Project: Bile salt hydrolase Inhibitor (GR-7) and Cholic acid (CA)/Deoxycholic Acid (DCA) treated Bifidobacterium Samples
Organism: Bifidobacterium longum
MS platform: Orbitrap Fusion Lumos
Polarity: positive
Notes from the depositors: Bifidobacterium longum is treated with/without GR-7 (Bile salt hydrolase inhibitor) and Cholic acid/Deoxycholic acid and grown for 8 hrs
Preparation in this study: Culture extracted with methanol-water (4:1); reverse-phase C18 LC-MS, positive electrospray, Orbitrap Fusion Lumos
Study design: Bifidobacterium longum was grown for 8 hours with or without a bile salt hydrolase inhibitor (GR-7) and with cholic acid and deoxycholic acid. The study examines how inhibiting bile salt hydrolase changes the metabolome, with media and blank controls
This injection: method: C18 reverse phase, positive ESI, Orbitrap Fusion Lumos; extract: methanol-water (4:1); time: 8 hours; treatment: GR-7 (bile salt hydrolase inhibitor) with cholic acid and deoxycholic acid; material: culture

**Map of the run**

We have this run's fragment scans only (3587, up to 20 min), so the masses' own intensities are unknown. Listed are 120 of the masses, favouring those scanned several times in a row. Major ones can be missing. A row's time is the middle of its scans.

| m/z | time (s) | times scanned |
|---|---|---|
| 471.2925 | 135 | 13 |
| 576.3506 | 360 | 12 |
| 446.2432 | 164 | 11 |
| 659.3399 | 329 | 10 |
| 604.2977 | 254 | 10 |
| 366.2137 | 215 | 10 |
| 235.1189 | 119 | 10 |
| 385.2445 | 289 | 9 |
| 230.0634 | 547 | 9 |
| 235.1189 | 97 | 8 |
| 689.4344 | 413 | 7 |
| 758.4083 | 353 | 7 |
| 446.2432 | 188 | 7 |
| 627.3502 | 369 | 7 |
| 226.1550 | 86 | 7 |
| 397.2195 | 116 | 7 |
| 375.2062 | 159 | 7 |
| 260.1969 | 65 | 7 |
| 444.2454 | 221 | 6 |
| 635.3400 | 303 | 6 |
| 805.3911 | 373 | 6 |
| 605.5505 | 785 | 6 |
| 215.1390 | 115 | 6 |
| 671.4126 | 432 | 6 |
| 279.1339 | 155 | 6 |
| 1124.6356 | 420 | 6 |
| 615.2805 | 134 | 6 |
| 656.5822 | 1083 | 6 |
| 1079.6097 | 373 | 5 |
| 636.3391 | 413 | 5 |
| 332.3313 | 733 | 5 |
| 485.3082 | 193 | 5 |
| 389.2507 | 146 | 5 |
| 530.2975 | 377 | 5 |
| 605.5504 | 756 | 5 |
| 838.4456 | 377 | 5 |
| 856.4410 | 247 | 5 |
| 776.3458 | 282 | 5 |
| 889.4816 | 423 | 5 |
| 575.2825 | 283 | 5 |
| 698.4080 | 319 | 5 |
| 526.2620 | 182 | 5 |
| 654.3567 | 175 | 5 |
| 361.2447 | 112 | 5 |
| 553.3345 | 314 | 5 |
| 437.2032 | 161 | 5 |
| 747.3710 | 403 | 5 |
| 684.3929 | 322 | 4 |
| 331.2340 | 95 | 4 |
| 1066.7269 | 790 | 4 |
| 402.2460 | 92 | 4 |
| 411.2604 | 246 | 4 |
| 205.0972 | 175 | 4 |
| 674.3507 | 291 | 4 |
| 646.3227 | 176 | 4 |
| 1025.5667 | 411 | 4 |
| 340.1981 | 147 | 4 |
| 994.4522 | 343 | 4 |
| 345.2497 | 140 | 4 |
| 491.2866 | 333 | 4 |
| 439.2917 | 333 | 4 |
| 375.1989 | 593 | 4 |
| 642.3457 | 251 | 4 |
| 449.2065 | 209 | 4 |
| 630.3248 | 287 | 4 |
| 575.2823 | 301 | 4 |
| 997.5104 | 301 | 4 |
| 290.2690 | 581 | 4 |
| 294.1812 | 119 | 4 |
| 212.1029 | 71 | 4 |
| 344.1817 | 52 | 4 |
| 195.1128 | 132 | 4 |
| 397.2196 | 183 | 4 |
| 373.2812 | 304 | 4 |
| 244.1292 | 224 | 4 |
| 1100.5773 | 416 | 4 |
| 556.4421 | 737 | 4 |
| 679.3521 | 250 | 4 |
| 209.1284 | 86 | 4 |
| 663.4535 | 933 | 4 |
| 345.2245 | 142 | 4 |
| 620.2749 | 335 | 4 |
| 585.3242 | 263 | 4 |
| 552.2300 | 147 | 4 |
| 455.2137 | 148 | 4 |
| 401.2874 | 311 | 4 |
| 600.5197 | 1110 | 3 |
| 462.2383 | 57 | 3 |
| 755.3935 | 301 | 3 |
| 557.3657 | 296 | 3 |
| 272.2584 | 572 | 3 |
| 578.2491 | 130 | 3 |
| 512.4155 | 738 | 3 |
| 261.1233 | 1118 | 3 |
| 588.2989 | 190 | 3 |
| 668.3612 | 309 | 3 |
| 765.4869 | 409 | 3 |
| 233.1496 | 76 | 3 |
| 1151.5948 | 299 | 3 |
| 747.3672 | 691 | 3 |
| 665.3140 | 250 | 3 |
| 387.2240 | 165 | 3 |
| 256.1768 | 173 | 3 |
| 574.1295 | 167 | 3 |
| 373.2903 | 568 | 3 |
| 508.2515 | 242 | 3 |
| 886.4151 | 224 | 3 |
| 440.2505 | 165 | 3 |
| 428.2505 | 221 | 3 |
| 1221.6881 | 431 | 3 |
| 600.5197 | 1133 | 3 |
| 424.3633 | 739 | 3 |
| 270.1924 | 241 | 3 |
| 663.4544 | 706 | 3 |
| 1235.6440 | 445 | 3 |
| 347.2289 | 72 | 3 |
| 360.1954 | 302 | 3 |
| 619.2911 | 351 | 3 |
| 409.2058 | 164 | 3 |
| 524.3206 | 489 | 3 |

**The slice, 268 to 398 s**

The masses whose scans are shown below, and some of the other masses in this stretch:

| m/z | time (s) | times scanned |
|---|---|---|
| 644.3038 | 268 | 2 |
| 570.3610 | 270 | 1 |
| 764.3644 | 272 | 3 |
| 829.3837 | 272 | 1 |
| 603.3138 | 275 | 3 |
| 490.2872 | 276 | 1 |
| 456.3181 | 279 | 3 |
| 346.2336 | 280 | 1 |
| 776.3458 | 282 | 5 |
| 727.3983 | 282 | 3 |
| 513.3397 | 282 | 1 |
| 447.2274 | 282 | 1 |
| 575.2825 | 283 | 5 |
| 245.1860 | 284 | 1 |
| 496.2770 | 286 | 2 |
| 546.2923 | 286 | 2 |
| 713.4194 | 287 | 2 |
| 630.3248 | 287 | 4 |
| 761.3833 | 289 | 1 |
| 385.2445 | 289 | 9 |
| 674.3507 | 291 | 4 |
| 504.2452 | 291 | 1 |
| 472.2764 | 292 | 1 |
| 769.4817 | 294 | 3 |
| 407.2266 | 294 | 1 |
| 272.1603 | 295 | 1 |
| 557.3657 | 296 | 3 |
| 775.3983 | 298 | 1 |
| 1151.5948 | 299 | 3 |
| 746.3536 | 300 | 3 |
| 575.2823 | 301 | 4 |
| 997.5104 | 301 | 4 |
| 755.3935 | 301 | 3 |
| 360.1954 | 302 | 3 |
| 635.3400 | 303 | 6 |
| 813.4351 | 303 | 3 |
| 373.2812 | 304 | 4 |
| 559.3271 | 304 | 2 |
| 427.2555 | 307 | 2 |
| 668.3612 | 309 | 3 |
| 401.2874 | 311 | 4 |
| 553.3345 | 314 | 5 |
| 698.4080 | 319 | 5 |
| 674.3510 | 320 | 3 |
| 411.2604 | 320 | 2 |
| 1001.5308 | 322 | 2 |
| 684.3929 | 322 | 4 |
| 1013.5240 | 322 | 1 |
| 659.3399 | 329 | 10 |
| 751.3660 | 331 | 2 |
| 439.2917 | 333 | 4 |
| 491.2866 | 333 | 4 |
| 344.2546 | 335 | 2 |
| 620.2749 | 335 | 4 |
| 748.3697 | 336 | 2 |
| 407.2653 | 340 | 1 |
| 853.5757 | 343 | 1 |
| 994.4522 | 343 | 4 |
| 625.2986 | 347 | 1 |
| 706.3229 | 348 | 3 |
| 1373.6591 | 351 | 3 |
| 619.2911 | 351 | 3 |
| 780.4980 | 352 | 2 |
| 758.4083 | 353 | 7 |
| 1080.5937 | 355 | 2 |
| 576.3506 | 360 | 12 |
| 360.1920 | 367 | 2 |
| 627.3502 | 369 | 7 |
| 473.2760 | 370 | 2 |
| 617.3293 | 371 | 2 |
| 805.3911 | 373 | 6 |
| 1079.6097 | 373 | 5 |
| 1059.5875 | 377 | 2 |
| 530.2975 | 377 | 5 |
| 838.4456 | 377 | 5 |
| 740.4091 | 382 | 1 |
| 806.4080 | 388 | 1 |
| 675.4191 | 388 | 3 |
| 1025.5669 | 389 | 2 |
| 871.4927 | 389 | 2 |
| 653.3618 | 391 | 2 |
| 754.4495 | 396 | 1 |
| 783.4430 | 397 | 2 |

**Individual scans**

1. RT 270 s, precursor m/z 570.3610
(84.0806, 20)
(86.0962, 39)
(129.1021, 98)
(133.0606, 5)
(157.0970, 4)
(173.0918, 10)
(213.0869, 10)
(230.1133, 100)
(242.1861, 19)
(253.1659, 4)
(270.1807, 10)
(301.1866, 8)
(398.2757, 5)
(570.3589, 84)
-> Ion formula probably C26H48N7O7+.
Assigned peaks: m/z 84.0806 C5H10N+; m/z 86.0962 C5H12N+; m/z 129.1021 C6H13N2O+; m/z 133.0606 C4H9N2O3+; m/z 157.0970 C7H13N2O2+; m/z 173.0918 C7H13N2O3+; m/z 213.0869 C9H13N2O4+; m/z 230.1133 C9H16N3O4+; m/z 242.1861 C12H24N3O2+; m/z 270.1807 C13H24N3O3+; m/z 301.1866 C13H25N4O4+; m/z 398.2757 C19H36N5O4+; m/z 570.3589 precursor

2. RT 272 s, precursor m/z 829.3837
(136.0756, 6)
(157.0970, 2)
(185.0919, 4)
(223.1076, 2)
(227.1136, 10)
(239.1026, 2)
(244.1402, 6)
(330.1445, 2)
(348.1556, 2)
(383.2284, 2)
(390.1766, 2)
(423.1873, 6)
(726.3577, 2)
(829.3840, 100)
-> Low-mass fragments fit 157.0970 C7H13N2O2+, 136.0756 C8H10NO+.

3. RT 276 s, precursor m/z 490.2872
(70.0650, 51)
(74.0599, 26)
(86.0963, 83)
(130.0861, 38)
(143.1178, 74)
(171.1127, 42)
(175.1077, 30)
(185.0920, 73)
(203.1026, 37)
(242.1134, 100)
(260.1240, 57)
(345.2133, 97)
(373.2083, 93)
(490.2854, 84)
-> C21H40N5O8+; most likely C21H39N5O8 as [M+H]+. No structure assigned.
Assigned peaks: m/z 70.0650 C4H8N+; m/z 74.0599 C3H8NO+; m/z 86.0963 C5H12N+; m/z 130.0861 C6H12NO2+; m/z 143.1178 C7H15N2O+; m/z 171.1127 C8H15N2O2+; m/z 175.1077 C7H15N2O3+; m/z 185.0920 C8H13N2O3+; m/z 203.1026 C8H15N2O4+; m/z 242.1134 C10H16N3O4+; m/z 260.1240 C10H18N3O5+; m/z 345.2133 C15H29N4O5+; m/z 373.2083 C16H29N4O6+; m/z 490.2854 precursor

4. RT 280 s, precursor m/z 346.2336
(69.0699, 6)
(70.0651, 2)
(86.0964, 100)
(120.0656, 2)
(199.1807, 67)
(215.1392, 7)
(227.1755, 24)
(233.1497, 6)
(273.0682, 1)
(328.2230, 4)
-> C16H32N3O5+; most likely C16H31N3O5 as [M+H]+. No structure assigned.
Assigned peaks: m/z 69.0699 C5H9+; m/z 86.0964 C5H12N+; m/z 199.1807 C11H23N2O+; m/z 215.1392 C10H19N2O3+; m/z 227.1755 C12H23N2O2+; m/z 233.1497 C10H21N2O4+; m/z 328.2230 C16H30N3O4+

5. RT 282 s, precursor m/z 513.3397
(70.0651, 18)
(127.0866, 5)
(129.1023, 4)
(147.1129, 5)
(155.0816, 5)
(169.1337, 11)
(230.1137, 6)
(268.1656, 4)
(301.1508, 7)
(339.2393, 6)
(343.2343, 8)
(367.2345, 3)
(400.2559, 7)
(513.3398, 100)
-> C24H45N6O6+; most likely C24H44N6O6 as [M+H]+. No structure assigned.
Assigned peaks: m/z 70.0651 C4H8N+; m/z 127.0866 C6H11N2O+; m/z 129.1023 C6H13N2O+; m/z 147.1129 C6H15N2O2+; m/z 155.0816 C7H11N2O2+; m/z 169.1337 C9H17N2O+; m/z 230.1137 C9H16N3O4+; m/z 268.1656 C13H22N3O3+; m/z 301.1508 C12H21N4O5+; m/z 339.2393 C17H31N4O3+; m/z 343.2343 C16H31N4O4+; m/z 367.2345 C18H31N4O4+; m/z 400.2559 C18H34N5O5+; m/z 513.3398 precursor

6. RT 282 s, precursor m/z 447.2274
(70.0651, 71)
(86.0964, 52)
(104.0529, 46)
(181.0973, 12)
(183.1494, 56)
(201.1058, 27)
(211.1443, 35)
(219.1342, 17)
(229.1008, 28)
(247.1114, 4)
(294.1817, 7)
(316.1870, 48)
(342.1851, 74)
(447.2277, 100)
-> C19H35N4O6S+; most likely C19H34N4O6S as [M+H]+. No structure assigned.
Assigned peaks: m/z 70.0651 C4H8N+; m/z 86.0964 C5H12N+; m/z 104.0529 C4H10NS+; m/z 181.0973 C9H13N2O2+; m/z 183.1494 C10H19N2O+; m/z 201.1058 C9H17N2OS+; m/z 211.1443 C11H19N2O2+; m/z 219.1342 C9H19N2O4+; m/z 247.1114 C10H19N2O3S+; m/z 294.1817 C15H24N3O3+; m/z 316.1870 C14H26N3O5+; m/z 342.1851 C16H28N3O3S+; m/z 447.2277 precursor
Structure candidates for C19H34N4O6S [M+H]+, most likely first: CCC(C)C(NC(=O)C1CCCN1C(=O)C(N)CCSC)C(=O)NC(CO)C(=O)O (in silico) 0.08; CSCCC(N)C(=O)N1CCCC1C(=O)NC(CC(C)C)C(=O)NC(CO)C(=O)O (in silico) 0.06; something else 0.86

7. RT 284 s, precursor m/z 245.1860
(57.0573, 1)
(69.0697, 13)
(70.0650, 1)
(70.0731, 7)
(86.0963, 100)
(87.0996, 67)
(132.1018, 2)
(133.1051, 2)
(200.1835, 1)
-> C12H25N2O3+; most likely C12H24N2O3 as [M+H]+. No structure assigned.
Assigned peaks: m/z 69.0697 C5H9+; m/z 86.0963 C5H12N+
Structure candidates for C12H24N2O3 [M+H]+, most likely first: Isoleucylisoleucine, CCC(C)C(N)C(=O)NC(C(=O)O)C(C)CC 0.06; Leucylleucine, CC(C)CC(N)C(=O)NC(CC(C)C)C(=O)O 0.05; H-Leu-Ile-OH, CCC(C)C(NC(=O)C(N)CC(C)C)C(=O)O 0.05; H-Ile-Leu-OH, CCC(C)C(N)C(=O)NC(CC(C)C)C(=O)O 0.04; something else 0.80

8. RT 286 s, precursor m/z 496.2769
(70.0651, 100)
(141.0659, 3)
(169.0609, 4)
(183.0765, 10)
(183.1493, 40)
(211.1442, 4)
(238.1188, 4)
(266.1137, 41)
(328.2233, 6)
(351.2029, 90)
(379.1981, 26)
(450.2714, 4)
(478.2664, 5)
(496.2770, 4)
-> C23H38N5O7+; most likely C23H37N5O7 as [M+H]+. No structure assigned.
Assigned peaks: m/z 70.0651 C4H8N+; m/z 169.0609 C7H9N2O3+; m/z 183.0765 C8H11N2O3+; m/z 183.1493 C10H19N2O+; m/z 266.1137 C12H16N3O4+; m/z 328.2233 C16H30N3O4+; m/z 351.2029 C17H27N4O4+; m/z 379.1981 C18H27N4O5+; m/z 478.2664 C23H36N5O6+; m/z 496.2770 precursor
Structure candidates for C23H37N5O7 [M+H]+, most likely first: CCC(C)C(NC(=O)C1CCCN1C(=O)CNC(=O)C1CCC(=O)N1)C(=O)NC(C(=O)O)C(C)C (in silico) 0.08; CC(C)CC(NC(=O)C1CCCN1C(=O)CNC(=O)C1CCC(=O)N1)C(=O)NC(C(=O)O)C(C)C (in silico) 0.06; something else 0.86

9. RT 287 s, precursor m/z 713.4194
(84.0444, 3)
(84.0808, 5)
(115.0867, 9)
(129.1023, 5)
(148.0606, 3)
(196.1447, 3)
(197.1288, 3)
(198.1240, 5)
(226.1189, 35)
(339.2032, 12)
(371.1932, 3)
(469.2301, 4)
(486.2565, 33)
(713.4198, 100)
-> Composition C32H57N8O10+; not identified further.
Assigned peaks: m/z 84.0444 C4H6NO+; m/z 84.0808 C5H10N+; m/z 115.0867 C5H11N2O+; m/z 129.1023 C6H13N2O+; m/z 148.0606 C5H10NO4+; m/z 196.1447 C10H18N3O+; m/z 197.1288 C10H17N2O2+; m/z 198.1240 C9H16N3O2+; m/z 226.1189 C10H16N3O3+; m/z 486.2565 C21H36N5O8+; m/z 713.4198 precursor

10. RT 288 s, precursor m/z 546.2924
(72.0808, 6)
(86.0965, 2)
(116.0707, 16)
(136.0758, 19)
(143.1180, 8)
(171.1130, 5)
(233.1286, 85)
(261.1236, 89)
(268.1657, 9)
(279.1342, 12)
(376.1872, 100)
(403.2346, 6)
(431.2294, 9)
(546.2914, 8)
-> C27H40N5O7+; most likely C27H39N5O7 as [M+H]+. No structure assigned. Likely class: Polypeptides.
Assigned peaks: m/z 72.0808 C4H10N+; m/z 116.0707 C5H10NO2+; m/z 136.0758 C8H10NO+; m/z 143.1180 C7H15N2O+; m/z 171.1130 C8H15N2O2+; m/z 233.1286 C13H17N2O2+; m/z 261.1236 C14H17N2O3+; m/z 268.1657 C13H22N3O3+; m/z 279.1342 C14H19N2O4+; m/z 376.1872 C19H26N3O5+; m/z 403.2346 C21H31N4O4+; m/z 431.2294 C22H31N4O5+; m/z 546.2914 precursor
Structure candidates for C27H39N5O7 [M+H]+, most likely first: CC(N)C(=O)NC(C(=O)N1CCCC1C(=O)NC(Cc1ccc(O)cc1)C(=O)N1CCCC1C(=O)O)C(C)C 0.09; CCC(C)C(NC(=O)CN)C(=O)N1CCCC1C(=O)NC(Cc1ccc(O)cc1)C(=O)N1CCCC1C(=O)O (in silico) 0.03; something else 0.88

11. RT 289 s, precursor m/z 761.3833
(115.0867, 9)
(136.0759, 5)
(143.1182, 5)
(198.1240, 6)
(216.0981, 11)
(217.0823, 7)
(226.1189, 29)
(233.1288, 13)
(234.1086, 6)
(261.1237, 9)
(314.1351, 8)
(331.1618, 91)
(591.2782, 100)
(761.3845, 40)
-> C35H53N8O11+; most likely C35H52N8O11 as [M+H]+. No structure assigned.
Assigned peaks: m/z 115.0867 C5H11N2O+; m/z 136.0759 C8H10NO+; m/z 143.1182 C7H15N2O+; m/z 198.1240 C9H16N3O2+; m/z 226.1189 C10H16N3O3+; m/z 233.1288 C13H17N2O2+; m/z 261.1237 C14H17N2O3+; m/z 761.3845 precursor

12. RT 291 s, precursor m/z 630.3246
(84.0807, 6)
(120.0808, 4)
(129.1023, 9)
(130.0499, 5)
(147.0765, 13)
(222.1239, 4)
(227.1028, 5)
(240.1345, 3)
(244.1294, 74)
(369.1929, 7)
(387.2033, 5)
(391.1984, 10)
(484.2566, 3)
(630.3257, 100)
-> C30H44N7O8+; most likely C30H43N7O8 as [M+H]+. No structure assigned. Likely class: Polypeptides.
Assigned peaks: m/z 84.0807 C5H10N+; m/z 120.0808 C8H10N+; m/z 129.1023 C6H13N2O+; m/z 130.0499 C5H8NO3+; m/z 147.0765 C5H11N2O3+; m/z 222.1239 C11H16N3O2+; m/z 387.2033 C20H27N4O4+; m/z 630.3257 precursor
Structure candidates for C30H43N7O8 [M+H]+, most likely first: NCCCCC(NC(=O)C1CCC(=O)N1)C(=O)NC(Cc1ccccc1)C(=O)N1CCCC1C(=O)NC(CCC(N)=O)C(=O)O (in silico) 0.23; something else 0.77

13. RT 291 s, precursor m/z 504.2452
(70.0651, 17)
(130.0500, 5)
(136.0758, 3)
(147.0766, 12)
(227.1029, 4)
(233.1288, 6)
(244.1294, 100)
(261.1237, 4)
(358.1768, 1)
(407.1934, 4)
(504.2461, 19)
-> C24H34N5O7+; most likely C24H33N5O7 as [M+H]+. No structure assigned.
Assigned peaks: m/z 70.0651 C4H8N+; m/z 130.0500 C5H8NO3+; m/z 147.0766 C5H11N2O3+; m/z 233.1288 C13H17N2O2+; m/z 244.1294 C10H18N3O4+; m/z 261.1237 C14H17N2O3+; m/z 504.2461 precursor
Structure candidates for C24H33N5O7 [M+H]+, most likely first: NC(=O)CCC(NC(=O)C1CCCN1C(=O)C(Cc1ccc(O)cc1)NC(=O)C1CCCN1)C(=O)O (in silico) 0.23; something else 0.77

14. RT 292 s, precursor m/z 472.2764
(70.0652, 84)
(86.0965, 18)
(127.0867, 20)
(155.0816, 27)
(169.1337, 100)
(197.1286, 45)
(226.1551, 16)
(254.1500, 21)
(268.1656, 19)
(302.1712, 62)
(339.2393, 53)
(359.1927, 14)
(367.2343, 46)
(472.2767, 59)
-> C21H38N5O7+; most likely C21H37N5O7 as [M+H]+. No structure assigned.
Assigned peaks: m/z 70.0652 C4H8N+; m/z 86.0965 C5H12N+; m/z 127.0867 C6H11N2O+; m/z 155.0816 C7H11N2O2+; m/z 169.1337 C9H17N2O+; m/z 197.1286 C10H17N2O2+; m/z 226.1551 C11H20N3O2+; m/z 254.1500 C12H20N3O3+; m/z 268.1656 C13H22N3O3+; m/z 302.1712 C13H24N3O5+; m/z 339.2393 C17H31N4O3+; m/z 359.1927 C15H27N4O6+; m/z 367.2343 C18H31N4O4+; m/z 472.2767 precursor
Structure candidates for C21H37N5O7 [M+H]+, most likely first: CC(C)CC(N)C(=O)NCC(=O)N1CCCC1C(=O)NC(C(=O)NC(CO)C(=O)O)C(C)C (in silico) 0.05; CCC(C)C(N)C(=O)NCC(=O)N1CCCC1C(=O)NC(C(=O)NC(CO)C(=O)O)C(C)C (in silico) 0.05; something else 0.90

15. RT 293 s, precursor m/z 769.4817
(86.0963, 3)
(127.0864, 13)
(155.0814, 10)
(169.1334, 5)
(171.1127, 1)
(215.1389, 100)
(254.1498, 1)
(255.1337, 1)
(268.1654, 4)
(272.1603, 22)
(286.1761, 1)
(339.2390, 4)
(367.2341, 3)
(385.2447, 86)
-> Composition C36H65N8O10+; not identified further.
Assigned peaks: m/z 127.0864 C6H11N2O+; m/z 155.0814 C7H11N2O2+; m/z 169.1334 C9H17N2O+; m/z 215.1389 C10H19N2O3+; m/z 272.1603 C12H22N3O4+

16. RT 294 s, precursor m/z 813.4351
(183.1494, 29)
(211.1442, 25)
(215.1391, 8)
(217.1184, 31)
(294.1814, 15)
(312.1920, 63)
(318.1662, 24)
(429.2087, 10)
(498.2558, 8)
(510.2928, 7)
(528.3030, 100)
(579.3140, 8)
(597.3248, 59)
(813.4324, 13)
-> C36H61N8O13+; most likely C36H60N8O13 as [M+H]+. No structure assigned.
Assigned peaks: m/z 183.1494 C10H19N2O+; m/z 211.1442 C11H19N2O2+; m/z 215.1391 C10H19N2O3+; m/z 217.1184 C9H17N2O4+; m/z 294.1814 C15H24N3O3+; m/z 498.2558 C22H36N5O8+; m/z 510.2928 C24H40N5O7+; m/z 528.3030 C24H42N5O8+; m/z 579.3140 C27H43N6O8+; m/z 813.4324 precursor

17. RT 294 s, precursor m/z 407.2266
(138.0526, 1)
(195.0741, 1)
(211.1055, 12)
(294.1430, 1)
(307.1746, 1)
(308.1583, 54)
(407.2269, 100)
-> C18H32N4NaO5+; most likely C18H32N4O5 as [M+Na]+. No structure assigned.
Assigned peaks: m/z 211.1055 C8H16N2NaO3+; m/z 308.1583 C13H23N3NaO4+; m/z 407.2269 precursor
Structure candidates for C18H32N4O5 [M+Na]+, most likely first: CCC(C)C(N)C(=O)NCC(=O)N1CCCC1C(=O)NC(C(=O)O)C(C)C (in silico) 0.12; CC(C)CC(N)C(=O)NCC(=O)N1CCCC1C(=O)NC(C(=O)O)C(C)C (in silico) 0.12; something else 0.76

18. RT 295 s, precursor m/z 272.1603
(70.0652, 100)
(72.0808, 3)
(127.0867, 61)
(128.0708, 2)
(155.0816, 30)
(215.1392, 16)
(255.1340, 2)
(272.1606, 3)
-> Composition C12H22N3O4+; not identified further. Likely class: Polypeptides.
Assigned peaks: m/z 70.0652 C4H8N+; m/z 127.0867 C6H11N2O+; m/z 155.0816 C7H11N2O2+; m/z 215.1392 C10H19N2O3+; m/z 272.1606 precursor

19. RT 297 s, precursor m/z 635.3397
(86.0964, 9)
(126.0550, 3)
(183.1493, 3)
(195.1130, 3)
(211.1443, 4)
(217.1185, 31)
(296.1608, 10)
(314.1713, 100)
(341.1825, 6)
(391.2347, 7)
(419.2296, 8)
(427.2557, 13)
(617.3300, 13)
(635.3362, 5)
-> C30H47N6O9+; most likely C30H46N6O9 as [M+H]+. No structure assigned.
Assigned peaks: m/z 86.0964 C5H12N+; m/z 296.1608 C14H22N3O4+; m/z 314.1713 C14H24N3O5+; m/z 341.1825 C15H25N4O5+; m/z 427.2557 C20H35N4O6+; m/z 617.3300 C30H45N6O8+; m/z 635.3362 precursor
Structure candidates for C30H46N6O9 [M+H]+, most likely first: CC(C)CC(NC(=O)C1CCCN1C(=O)C1CCC(=O)N1)C(=O)N1CCCC1C(=O)N1CCCC1C(=O)NC(C(=O)O)C(C)O (in silico) 0.13; CCC(C)C(NC(=O)C1CCCN1C(=O)C1CCC(=O)N1)C(=O)N1CCCC1C(=O)N1CCCC1C(=O)NC(C(=O)O)C(C)O (in silico) 0.03; something else 0.84

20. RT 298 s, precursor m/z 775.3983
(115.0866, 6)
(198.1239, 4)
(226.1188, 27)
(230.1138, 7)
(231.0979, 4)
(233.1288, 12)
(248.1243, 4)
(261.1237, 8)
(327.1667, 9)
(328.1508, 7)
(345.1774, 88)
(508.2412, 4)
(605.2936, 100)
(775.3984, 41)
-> C36H55N8O11+; most likely C36H54N8O11 as [M+H]+. No structure assigned.
Assigned peaks: m/z 115.0866 C5H11N2O+; m/z 198.1239 C9H16N3O2+; m/z 226.1188 C10H16N3O3+; m/z 233.1288 C13H17N2O2+; m/z 261.1237 C14H17N2O3+; m/z 775.3984 precursor

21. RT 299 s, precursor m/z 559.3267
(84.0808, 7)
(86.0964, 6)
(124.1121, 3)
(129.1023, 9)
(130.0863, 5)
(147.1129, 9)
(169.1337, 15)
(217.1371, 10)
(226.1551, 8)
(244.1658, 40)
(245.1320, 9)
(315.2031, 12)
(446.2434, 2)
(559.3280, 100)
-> C25H47N6O6S+; most likely C25H46N6O6S as [M+H]+. No structure assigned.
Assigned peaks: m/z 84.0808 C5H10N+; m/z 86.0964 C5H12N+; m/z 124.1121 C8H14N+; m/z 129.1023 C6H13N2O+; m/z 130.0863 C6H12NO2+; m/z 147.1129 C6H15N2O2+; m/z 169.1337 C9H17N2O+; m/z 217.1371 C10H21N2OS+; m/z 226.1551 C11H20N3O2+; m/z 244.1658 C11H22N3O3+; m/z 315.2031 C14H27N4O4+; m/z 446.2434 C19H36N5O5S+; m/z 559.3280 precursor

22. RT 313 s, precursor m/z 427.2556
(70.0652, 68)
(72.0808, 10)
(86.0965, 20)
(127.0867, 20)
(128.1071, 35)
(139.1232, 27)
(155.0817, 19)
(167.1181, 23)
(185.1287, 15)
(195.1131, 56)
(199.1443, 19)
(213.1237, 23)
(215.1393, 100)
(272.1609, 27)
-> C20H35N4O6+; most likely C20H34N4O6 as [M+H]+. No structure assigned.
Assigned peaks: m/z 70.0652 C4H8N+; m/z 72.0808 C4H10N+; m/z 86.0965 C5H12N+; m/z 127.0867 C6H11N2O+; m/z 128.1071 C7H14NO+; m/z 139.1232 C8H15N2+; m/z 155.0817 C7H11N2O2+; m/z 167.1181 C9H15N2O+; m/z 185.1287 C9H17N2O2+; m/z 195.1131 C10H15N2O2+; m/z 199.1443 C10H19N2O2+; m/z 213.1237 C10H17N2O3+; m/z 215.1393 C10H19N2O3+; m/z 272.1609 C12H22N3O4+
Structure candidates for C20H34N4O6 [M+H]+, most likely first: CC(=O)NC(CC(C)C)C(=O)NCC(=O)N1CCCC1C(=O)NC(C(=O)O)C(C)C (in silico) 0.12; something else 0.88

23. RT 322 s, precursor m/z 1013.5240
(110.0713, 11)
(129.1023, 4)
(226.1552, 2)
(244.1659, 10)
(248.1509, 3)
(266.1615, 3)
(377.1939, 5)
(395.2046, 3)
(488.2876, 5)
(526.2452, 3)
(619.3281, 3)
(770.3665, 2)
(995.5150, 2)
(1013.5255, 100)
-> Ion formula probably C47H73N12O11S+.
Assigned peaks: m/z 110.0713 C5H8N3+; m/z 129.1023 C6H13N2O+; m/z 244.1659 C11H22N3O3+; m/z 248.1509 C12H18N5O+; m/z 266.1615 C12H20N5O2+; m/z 995.5150 C47H71N12O10S+; m/z 1013.5255 precursor

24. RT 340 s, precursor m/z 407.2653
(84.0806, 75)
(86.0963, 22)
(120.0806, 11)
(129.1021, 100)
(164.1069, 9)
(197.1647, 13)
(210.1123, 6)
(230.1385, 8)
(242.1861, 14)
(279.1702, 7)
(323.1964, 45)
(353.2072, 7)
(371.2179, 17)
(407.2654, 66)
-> [M+H]+ of C21H34N4O4; a weak lead is Ile-Lys-Phe, CCC(C)C(N)C(=O)NC(CCCCN)C(=O)NC(Cc1ccccc1)C(=O)O or something close to it. Likely class: Polypeptides.
Assigned peaks: m/z 84.0806 C5H10N+; m/z 86.0963 C5H12N+; m/z 120.0806 C8H10N+; m/z 129.1021 C6H13N2O+; m/z 164.1069 C10H14NO+; m/z 197.1647 C11H21N2O+; m/z 210.1123 C11H16NO3+; m/z 230.1385 C11H20NO4+; m/z 242.1861 C12H24N3O2+; m/z 279.1702 C15H23N2O3+; m/z 323.1964 C17H27N2O4+; m/z 407.2654 precursor

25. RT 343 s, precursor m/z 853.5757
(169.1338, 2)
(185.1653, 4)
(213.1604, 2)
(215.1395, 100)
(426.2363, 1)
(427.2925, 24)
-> C42H77N8O10+; most likely C21H38N4O5 as [2M+H]+. No structure assigned. This ion alone may not settle the call.
Assigned peaks: m/z 215.1395 C10H19N2O3+; m/z 427.2925 C22H35N8O+

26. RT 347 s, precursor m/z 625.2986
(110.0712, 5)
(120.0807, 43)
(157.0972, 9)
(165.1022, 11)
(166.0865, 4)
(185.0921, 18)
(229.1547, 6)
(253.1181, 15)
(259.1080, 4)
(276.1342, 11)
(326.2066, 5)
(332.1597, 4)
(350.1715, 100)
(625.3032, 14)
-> [M+H]+ of C31H40N6O8; a weak lead is NC(=O)CCC(NC(=O)C(N)Cc1ccccc1)C(=O)N1CCCC1C(=O)NC(CO)C(=O)NC(Cc1ccccc1)C(=O)O or something close to it. Likely class: Carboxylic acids and derivatives.
Assigned peaks: m/z 110.0712 C5H8N3+; m/z 120.0807 C8H10N+; m/z 157.0972 C7H13N2O2+; m/z 165.1022 C9H13N2O+; m/z 166.0865 C9H12NO2+; m/z 185.0921 C8H13N2O3+; m/z 229.1547 C11H21N2O3+; m/z 253.1181 C12H17N2O4+; m/z 259.1080 C14H15N2O3+; m/z 276.1342 C14H18N3O3+; m/z 326.2066 C16H28N3O4+; m/z 350.1715 C17H24N3O5+; m/z 625.3032 precursor

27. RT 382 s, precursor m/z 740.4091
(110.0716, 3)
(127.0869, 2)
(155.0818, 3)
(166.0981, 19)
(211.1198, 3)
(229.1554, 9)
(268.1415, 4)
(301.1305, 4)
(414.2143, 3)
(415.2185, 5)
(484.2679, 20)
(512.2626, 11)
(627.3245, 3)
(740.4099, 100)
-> Low-mass fragments fit 155.0818 C7H11N2O2+, 127.0869 C6H11N2O+, 110.0716 C5H8N3+.

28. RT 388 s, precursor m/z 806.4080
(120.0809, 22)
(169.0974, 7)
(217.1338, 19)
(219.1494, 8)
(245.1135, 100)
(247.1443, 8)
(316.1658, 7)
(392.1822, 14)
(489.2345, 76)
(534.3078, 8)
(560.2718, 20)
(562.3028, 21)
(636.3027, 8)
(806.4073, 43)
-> [M+H]+ of C41H55N7O10; a weak lead is CC(NC(=O)C(NC(=O)C(N)Cc1ccccc1)C(C)C)C(=O)N1CCCC1C(=O)NC(Cc1ccccc1)C(=O)N1CCCC1C(=O)NC(CCC(=O)O)C(=O)O or something close to it. Likely class: Carboxylic acids and derivatives.
Assigned peaks: m/z 120.0809 C8H10N+; m/z 169.0974 C8H13N2O2+; m/z 217.1338 C13H17N2O+; m/z 219.1494 C13H19N2O+; m/z 247.1443 C14H19N2O2+; m/z 316.1658 C17H22N3O3+; m/z 489.2345 C24H33N4O7+; m/z 534.3078 C30H40N5O4+; m/z 560.2718 C27H38N5O8+; m/z 562.3028 C31H40N5O5+; m/z 636.3027 C33H42N5O8+; m/z 806.4073 precursor

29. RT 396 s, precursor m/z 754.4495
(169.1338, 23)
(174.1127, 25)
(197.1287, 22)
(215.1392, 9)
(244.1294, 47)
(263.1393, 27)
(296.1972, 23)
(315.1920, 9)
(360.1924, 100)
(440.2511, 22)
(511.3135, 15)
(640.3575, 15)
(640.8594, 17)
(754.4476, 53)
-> Low-mass fragments fit 174.1127 C8H16NO3+, 169.1338 C9H17N2O+.

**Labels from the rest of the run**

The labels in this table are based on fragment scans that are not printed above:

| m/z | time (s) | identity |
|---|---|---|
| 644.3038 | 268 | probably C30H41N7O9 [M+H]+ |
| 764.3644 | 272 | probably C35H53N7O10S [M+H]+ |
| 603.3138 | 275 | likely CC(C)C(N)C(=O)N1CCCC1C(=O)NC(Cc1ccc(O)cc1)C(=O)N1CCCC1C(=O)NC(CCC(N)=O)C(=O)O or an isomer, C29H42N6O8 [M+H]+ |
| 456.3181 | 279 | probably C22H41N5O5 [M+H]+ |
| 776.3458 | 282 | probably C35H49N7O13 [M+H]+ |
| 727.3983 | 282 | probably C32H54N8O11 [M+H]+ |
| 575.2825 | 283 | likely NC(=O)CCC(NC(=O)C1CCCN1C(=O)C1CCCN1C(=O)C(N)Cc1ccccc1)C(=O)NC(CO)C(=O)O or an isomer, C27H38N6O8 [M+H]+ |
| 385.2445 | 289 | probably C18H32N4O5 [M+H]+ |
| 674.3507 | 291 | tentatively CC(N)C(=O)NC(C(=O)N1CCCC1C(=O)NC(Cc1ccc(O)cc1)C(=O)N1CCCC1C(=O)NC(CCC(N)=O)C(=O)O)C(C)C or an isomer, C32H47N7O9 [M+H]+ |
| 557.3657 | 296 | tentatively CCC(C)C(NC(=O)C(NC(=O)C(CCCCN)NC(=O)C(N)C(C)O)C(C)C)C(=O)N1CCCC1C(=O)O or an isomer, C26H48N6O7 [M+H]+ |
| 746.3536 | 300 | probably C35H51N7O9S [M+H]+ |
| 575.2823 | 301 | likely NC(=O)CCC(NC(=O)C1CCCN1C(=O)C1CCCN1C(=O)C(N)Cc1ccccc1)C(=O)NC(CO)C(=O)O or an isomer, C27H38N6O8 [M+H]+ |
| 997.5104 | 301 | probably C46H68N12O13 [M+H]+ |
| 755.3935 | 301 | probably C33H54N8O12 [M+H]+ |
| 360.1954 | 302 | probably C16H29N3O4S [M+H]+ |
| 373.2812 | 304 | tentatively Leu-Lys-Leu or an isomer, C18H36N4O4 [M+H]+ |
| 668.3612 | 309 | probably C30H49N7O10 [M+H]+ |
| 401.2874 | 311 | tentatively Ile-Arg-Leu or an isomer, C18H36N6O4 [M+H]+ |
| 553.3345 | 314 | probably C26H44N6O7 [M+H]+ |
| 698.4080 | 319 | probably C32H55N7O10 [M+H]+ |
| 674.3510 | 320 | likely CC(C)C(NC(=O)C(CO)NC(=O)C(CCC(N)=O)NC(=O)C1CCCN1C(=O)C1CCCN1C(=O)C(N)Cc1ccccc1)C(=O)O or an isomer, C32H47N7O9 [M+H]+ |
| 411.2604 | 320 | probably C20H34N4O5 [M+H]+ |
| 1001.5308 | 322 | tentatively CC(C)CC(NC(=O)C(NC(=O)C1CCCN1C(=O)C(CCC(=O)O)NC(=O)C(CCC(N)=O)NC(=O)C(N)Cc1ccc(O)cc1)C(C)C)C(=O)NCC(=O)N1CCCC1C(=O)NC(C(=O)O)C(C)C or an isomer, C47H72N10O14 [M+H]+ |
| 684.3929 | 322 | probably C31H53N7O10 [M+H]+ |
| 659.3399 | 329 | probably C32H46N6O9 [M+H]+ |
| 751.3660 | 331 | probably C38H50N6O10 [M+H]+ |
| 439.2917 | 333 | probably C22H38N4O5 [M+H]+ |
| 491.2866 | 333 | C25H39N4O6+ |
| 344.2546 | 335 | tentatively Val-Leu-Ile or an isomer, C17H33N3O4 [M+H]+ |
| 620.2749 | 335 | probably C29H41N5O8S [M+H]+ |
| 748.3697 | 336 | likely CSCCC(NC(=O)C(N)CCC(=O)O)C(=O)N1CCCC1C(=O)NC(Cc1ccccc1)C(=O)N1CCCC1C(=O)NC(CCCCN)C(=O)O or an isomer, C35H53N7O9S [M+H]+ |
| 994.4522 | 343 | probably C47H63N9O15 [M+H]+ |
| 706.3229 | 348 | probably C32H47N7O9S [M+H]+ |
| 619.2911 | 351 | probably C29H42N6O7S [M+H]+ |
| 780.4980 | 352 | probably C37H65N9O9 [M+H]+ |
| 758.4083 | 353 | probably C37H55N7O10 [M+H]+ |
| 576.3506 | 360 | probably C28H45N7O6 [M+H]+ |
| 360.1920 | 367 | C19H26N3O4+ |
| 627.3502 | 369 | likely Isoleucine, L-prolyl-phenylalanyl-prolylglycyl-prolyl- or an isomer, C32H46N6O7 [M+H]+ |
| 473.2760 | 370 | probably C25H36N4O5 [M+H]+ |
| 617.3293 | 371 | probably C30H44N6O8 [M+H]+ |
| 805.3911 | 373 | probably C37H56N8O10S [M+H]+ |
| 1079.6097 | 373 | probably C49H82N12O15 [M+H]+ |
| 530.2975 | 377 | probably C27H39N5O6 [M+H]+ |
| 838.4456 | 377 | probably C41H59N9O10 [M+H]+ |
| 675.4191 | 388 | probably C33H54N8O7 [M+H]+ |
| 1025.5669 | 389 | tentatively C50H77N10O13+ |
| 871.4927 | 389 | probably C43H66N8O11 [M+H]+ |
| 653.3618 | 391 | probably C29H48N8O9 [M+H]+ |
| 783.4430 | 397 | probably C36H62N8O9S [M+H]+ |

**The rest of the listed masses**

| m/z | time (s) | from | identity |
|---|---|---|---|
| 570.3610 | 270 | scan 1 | tentatively C26H48N7O7+ |
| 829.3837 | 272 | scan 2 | not assigned |
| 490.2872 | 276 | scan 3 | probably C21H39N5O8 [M+H]+ |
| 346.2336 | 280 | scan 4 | probably C16H31N3O5 [M+H]+ |
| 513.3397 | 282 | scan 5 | probably C24H44N6O6 [M+H]+ |
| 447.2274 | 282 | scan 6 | probably C19H34N4O6S [M+H]+ |
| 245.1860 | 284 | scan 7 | probably C12H24N2O3 [M+H]+ |
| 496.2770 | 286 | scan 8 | probably C23H37N5O7 [M+H]+ |
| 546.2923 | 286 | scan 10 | probably C27H39N5O7 [M+H]+ |
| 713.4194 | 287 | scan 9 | C32H57N8O10+ |
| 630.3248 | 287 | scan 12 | probably C30H43N7O8 [M+H]+ |
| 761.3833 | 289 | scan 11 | probably C35H52N8O11 [M+H]+ |
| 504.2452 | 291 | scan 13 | probably C24H33N5O7 [M+H]+ |
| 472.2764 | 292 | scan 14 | probably C21H37N5O7 [M+H]+ |
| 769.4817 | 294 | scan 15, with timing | probably [2M+H]+ of the molecule that gives 407.2266 (C18H32N4O5) |
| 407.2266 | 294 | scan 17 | probably C18H32N4O5 [M+Na]+ |
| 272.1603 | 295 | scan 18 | C12H22N3O4+ |
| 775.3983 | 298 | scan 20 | probably C36H54N8O11 [M+H]+ |
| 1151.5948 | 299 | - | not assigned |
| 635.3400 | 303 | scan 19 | probably C30H46N6O9 [M+H]+ |
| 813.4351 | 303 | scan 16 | probably C36H60N8O13 [M+H]+ |
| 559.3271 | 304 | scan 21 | probably C25H46N6O6S [M+H]+ |
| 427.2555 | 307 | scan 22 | probably C20H34N4O6 [M+H]+ |
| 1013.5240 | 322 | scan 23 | tentatively C47H73N12O11S+ |
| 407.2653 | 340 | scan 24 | tentatively Ile-Lys-Phe or an isomer, C21H34N4O4 [M+H]+ |
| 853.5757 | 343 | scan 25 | probably C21H38N4O5 [2M+H]+ |
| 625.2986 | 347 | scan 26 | tentatively NC(=O)CCC(NC(=O)C(N)Cc1ccccc1)C(=O)N1CCCC1C(=O)NC(CO)C(=O)NC(Cc1ccccc1)C(=O)O or an isomer, C31H40N6O8 [M+H]+ |
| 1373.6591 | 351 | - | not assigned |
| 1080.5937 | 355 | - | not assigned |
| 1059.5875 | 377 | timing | probably [2M+H]+ of the molecule that gives 530.2975 (C27H39N5O6) |
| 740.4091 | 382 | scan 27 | not assigned |
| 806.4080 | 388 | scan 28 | tentatively CC(NC(=O)C(NC(=O)C(N)Cc1ccccc1)C(C)C)C(=O)N1CCCC1C(=O)NC(Cc1ccccc1)C(=O)N1CCCC1C(=O)NC(CCC(=O)O)C(=O)O or an isomer, C41H55N7O10 [M+H]+ |
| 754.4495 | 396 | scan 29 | not assigned |

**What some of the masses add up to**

- At 294 s, 2 masses probably come from one molecule, C18H32N4O5: 407.2266 [M+Na]+ and 769.4817 [2M+H]+.
- At 377 s, 2 masses probably come from one molecule, C27H39N5O6: 530.2975 [M+H]+ and 1059.5875 [2M+H]+.